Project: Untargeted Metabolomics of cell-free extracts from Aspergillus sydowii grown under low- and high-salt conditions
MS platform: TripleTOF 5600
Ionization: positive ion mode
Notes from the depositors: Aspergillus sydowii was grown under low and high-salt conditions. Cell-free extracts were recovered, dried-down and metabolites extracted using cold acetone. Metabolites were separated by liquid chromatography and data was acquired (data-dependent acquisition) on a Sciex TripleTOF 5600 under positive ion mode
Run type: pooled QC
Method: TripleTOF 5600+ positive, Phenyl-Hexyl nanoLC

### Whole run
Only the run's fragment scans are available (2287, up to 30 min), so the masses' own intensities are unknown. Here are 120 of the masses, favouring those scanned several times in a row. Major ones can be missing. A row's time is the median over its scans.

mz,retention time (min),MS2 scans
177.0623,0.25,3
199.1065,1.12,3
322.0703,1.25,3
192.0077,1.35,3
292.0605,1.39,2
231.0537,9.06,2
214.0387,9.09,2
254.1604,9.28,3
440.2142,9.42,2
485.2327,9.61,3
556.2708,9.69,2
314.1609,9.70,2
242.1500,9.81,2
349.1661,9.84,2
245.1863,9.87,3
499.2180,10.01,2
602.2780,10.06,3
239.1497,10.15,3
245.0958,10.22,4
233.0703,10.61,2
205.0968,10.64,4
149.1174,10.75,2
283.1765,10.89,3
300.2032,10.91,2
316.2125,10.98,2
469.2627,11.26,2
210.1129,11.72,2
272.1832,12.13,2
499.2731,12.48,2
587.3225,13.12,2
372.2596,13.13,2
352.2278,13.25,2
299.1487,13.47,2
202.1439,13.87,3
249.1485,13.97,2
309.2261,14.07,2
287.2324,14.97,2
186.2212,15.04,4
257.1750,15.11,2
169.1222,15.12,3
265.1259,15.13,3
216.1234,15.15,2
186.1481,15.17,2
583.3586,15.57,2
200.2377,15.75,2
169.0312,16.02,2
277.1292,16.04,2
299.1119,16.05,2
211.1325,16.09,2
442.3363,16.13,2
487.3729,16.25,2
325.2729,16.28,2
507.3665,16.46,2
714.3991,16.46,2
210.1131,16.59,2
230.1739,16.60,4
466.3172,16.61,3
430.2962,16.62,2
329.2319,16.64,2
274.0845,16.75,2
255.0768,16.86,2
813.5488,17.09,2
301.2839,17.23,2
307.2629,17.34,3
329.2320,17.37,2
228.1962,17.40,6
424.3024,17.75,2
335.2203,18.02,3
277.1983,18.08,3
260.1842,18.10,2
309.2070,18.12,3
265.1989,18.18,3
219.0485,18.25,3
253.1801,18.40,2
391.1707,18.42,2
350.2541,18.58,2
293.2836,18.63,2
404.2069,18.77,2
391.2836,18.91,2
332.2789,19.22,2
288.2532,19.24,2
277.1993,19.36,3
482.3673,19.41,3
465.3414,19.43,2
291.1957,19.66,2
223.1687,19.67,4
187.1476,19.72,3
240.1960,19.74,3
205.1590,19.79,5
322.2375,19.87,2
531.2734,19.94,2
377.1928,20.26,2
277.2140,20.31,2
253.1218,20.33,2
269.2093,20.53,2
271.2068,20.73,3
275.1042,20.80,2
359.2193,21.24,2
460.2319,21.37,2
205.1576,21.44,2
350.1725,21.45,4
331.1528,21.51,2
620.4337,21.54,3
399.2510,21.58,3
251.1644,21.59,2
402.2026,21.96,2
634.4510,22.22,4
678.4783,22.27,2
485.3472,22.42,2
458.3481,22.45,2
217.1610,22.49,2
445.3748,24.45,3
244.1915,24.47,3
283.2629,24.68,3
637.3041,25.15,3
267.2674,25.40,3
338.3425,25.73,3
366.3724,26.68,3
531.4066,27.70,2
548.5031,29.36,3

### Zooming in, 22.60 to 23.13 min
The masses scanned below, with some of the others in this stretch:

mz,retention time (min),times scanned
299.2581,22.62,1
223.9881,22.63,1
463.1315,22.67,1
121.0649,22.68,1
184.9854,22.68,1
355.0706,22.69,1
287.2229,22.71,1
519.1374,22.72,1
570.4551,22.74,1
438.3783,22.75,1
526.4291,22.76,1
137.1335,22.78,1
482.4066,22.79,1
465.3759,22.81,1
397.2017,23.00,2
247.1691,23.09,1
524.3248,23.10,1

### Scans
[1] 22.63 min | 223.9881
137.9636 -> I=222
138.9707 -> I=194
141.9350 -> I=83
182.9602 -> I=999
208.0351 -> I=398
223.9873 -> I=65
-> Reads as inorganic or metal-containing ion.

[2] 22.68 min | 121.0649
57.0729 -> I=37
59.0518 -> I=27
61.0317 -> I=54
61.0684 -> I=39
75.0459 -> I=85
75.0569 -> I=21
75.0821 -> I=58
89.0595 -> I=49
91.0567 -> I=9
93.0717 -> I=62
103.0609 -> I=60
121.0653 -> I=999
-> Fragments with one fitting formula: 93.0717 C7H9+.

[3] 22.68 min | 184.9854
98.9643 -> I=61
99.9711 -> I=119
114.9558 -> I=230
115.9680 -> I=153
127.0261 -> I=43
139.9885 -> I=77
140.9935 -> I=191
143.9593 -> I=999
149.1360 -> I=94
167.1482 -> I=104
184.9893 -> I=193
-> Reads as inorganic or metal-containing ion.

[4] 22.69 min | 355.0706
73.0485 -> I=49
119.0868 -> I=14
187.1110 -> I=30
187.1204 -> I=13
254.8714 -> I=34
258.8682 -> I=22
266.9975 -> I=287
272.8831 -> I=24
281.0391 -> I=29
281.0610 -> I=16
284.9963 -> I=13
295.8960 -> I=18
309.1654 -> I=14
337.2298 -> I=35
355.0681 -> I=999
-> Reads as siloxane background ion. A better scan would help confirm this.

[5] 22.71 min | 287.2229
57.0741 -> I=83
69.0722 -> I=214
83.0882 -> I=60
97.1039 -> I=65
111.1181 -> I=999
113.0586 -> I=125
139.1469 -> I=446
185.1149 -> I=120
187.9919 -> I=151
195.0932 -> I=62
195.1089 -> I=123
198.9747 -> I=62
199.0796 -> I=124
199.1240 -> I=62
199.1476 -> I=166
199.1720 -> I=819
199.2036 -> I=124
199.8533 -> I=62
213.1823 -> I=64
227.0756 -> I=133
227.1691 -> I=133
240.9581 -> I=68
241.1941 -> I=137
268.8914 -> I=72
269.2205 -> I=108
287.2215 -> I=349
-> Ion C16H31O4+, likely [M+H]+ of C16H30O4; structure open.
Candidates for C16H30O4 [M+H]+, with the chance of each: 2,2,4-Trimethyl-1,3-pentadienol diisobutyrate, CC(C)C(=O)OCC(C)(C)C(OC(=O)C(C)C)C(C)C 0.47; 2,4,4-trimethylpentane-1,3-diyl bis(2-methylpropanoate), CC(C)C(=O)OCC(C)C(OC(=O)C(C)C)C(C)(C)C 0.07; [2,2,4-trimethyl-3-(2-methylpropanoyloxy)pentyl] butanoate, CCCC(=O)OCC(C)(C)C(OC(=O)C(C)C)C(C)C 0.04; none of these 0.42
Peak assignments: 111.1181 C8H15+; 113.0586 C6H9O2+; 199.1476 C15H19+; 199.1720 C12H23O2+ loss of C4H8O2; 287.2215 C16H31O4+ precursor

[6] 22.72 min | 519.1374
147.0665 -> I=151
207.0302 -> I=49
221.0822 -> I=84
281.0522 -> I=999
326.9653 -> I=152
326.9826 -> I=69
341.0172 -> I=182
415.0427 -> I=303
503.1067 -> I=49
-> Reads as siloxane background ion.

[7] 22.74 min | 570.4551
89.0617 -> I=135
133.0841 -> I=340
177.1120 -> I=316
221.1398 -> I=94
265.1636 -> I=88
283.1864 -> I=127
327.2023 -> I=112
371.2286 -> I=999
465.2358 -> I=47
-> Ion C29H64NO9+, likely [M+NH4]+ of C29H60O9; structure open.
Candidates for C29H60O9 [M+NH4]+, with the chance of each: CCCCCCCCCCCC(C)OCCOCCOCCOCCOCCOCCOCCOCCO 0.23; CCCCCCCCCCCCCOCCOCCOCCOCCOCCOCCOCCOCCO 0.06; CCCCCCC(CCCCCC)OCCOCCOCCOCCOCCOCCOCCOCCO (in silico) 0.03; none of these 0.68
Peak assignments: 89.0617 C4H9O2+; 177.1120 C8H17O4+; 221.1398 C10H21O5+; 265.1636 C12H25O6+; 327.2023 C14H31O8+; 371.2286 C16H35O9+

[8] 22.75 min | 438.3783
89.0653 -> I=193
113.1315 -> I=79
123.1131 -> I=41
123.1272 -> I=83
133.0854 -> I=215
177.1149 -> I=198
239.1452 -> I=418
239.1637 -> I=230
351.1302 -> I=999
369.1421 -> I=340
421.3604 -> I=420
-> Ion C23H52NO6+, likely [M+NH4]+ of C23H48O6; structure open. Some main peaks are unassigned, so the spectrum may be mixed.

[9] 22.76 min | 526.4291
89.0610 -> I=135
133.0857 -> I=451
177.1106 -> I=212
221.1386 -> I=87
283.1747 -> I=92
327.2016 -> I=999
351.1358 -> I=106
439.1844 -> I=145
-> Ion C27H60NO8+, likely [M+NH4]+ of C27H56O8; structure open. Class: Organooxygen compounds.
Peak assignments: 283.1747 C12H27O7+; 327.2016 C14H31O8+

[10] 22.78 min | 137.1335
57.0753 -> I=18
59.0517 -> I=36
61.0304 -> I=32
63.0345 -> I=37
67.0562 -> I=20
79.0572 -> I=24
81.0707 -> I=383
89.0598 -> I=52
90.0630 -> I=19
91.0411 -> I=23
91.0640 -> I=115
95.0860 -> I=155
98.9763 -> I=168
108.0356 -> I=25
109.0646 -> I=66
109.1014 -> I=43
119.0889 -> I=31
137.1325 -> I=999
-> Best ion formula, uncertain: C10H17+.
Peak assignments: 81.0707 C6H9+ loss of C4H8; 95.0860 C7H11+ loss of C3H6; 109.1014 C8H13+ loss of C2H4; 137.1325 C10H17+ precursor

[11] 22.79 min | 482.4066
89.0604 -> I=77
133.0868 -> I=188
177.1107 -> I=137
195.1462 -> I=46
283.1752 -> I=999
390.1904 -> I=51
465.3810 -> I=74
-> Ion C25H56NO7+, likely [M+NH4]+ of C25H52O7; structure open.
Candidates for C25H52O7 [M+NH4]+, with the chance of each: CCCCCCCCCCCCCOCCOCCOCCOCCOCCOCCO 0.24; CCCCCCCCCCCC(C)OCCOCCOCCOCCOCCOCCO (in silico) 0.08; none of these 0.68
Peak assignments: 283.1752 C12H27O7+; 465.3810 C25H53O7+ loss of NH3

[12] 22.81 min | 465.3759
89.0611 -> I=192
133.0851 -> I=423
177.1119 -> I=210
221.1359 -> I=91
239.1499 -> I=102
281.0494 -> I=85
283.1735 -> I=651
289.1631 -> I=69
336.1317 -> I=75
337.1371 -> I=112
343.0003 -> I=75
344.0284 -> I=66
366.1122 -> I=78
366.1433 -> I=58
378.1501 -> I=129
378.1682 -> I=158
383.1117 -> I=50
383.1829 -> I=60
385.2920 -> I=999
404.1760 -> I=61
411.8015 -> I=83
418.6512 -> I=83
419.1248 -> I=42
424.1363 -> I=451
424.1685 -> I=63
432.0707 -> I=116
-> Best ion formula, uncertain: C25H53O7+. Another ion of the same compound would help confirm this.

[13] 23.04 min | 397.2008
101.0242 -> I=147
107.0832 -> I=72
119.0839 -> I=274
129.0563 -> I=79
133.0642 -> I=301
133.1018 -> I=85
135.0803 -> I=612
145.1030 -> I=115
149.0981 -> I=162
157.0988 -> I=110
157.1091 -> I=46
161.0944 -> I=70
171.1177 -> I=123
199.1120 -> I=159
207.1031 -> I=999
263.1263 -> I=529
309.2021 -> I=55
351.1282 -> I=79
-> Best ion formula, uncertain: C24H29O5+.
Candidates for C24H30O6 [M+H-H2O]+, with the chance of each: Dimethyldibenzylidene sorbitol, Cc1ccc(C2OC3COC(c4ccc(C)c(C)c4)OC3C(C(O)CO)O2)cc1C 0.10; Cc1cc(C)cc(C2OC3COC(c4cc(C)cc(C)c4)OC3C(C(O)CO)O2)c1 0.03; none of these 0.87
Peak assignments: 101.0242 C4H5O3+; 129.0563 C6H9O3+; 133.0642 C9H9O+; 133.1018 C10H13+; 135.0803 C9H11O+; 145.1030 C11H13+; 149.0981 C10H13O+; 171.1177 C13H15+; 199.1120 C14H15O+; 207.1031 C12H15O3+; 263.1263 C15H19O4+

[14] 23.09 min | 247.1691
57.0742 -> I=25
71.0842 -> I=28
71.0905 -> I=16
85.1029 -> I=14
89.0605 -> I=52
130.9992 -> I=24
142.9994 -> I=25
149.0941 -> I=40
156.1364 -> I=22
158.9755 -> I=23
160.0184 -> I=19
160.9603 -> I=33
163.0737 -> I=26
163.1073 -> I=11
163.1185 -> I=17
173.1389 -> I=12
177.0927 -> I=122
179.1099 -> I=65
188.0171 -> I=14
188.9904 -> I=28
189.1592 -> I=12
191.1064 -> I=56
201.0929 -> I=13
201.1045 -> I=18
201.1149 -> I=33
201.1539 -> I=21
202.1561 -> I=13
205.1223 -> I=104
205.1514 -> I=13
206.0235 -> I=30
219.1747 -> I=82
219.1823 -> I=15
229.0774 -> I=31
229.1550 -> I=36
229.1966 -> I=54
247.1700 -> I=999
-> Best ion formula, uncertain: C16H23O2+. A better scan would help confirm this.

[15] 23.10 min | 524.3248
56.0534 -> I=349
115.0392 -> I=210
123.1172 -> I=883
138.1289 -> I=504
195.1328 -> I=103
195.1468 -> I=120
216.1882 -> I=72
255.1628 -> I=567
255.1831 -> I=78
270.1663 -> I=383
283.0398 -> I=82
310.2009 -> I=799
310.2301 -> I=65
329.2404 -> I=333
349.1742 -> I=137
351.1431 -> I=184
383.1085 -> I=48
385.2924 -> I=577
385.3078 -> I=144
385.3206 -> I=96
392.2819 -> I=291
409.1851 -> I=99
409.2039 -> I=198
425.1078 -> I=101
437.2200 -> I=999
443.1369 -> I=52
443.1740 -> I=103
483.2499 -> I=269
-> Best ion formula, uncertain: C28H46NO8+.
Peak assignments: 115.0392 C5H7O3+; 123.1172 C9H15+; 138.1289 C9H16N+; 310.2009 C17H28NO4+; 351.1431 C18H23O7+; 385.2924 C22H41O5+; 385.3078 C26H41O2+; 392.2819 C23H38NO4+; 409.1851 C21H29O8+; 437.2200 C23H33O8+ loss of C5H13N

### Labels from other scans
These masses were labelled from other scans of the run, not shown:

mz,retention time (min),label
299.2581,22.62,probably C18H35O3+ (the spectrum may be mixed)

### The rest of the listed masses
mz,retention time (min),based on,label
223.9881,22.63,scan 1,probably an inorganic or metal-containing ion
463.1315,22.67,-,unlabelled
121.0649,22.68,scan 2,unlabelled
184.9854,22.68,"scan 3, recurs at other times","probably an inorganic or metal-containing ion (perhaps background, or a peak's tail)"
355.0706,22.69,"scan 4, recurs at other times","probably a siloxane background ion (perhaps background, or a peak's tail)"
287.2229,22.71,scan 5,probably C16H30O4 [M+H]+
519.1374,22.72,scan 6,probably a siloxane background ion
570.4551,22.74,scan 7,"probably C29H60O9 [M+NH4]+, in a PEG-type series, so probably a contaminant"
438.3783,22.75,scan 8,"probably C23H48O6 [M+NH4]+ (the spectrum may be mixed), in a PEG-type series, so probably a contaminant"
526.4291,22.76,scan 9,"probably C27H56O8 [M+NH4]+, in a PEG-type series, so probably a contaminant"
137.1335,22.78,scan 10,tentatively C10H17+
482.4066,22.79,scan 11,"probably C25H52O7 [M+NH4]+, in a PEG-type series, so probably a contaminant"
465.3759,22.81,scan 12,tentatively C25H53O7+
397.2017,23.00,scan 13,tentatively C24H29O5+
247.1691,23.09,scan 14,tentatively C16H23O2+
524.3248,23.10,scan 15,tentatively C28H46NO8+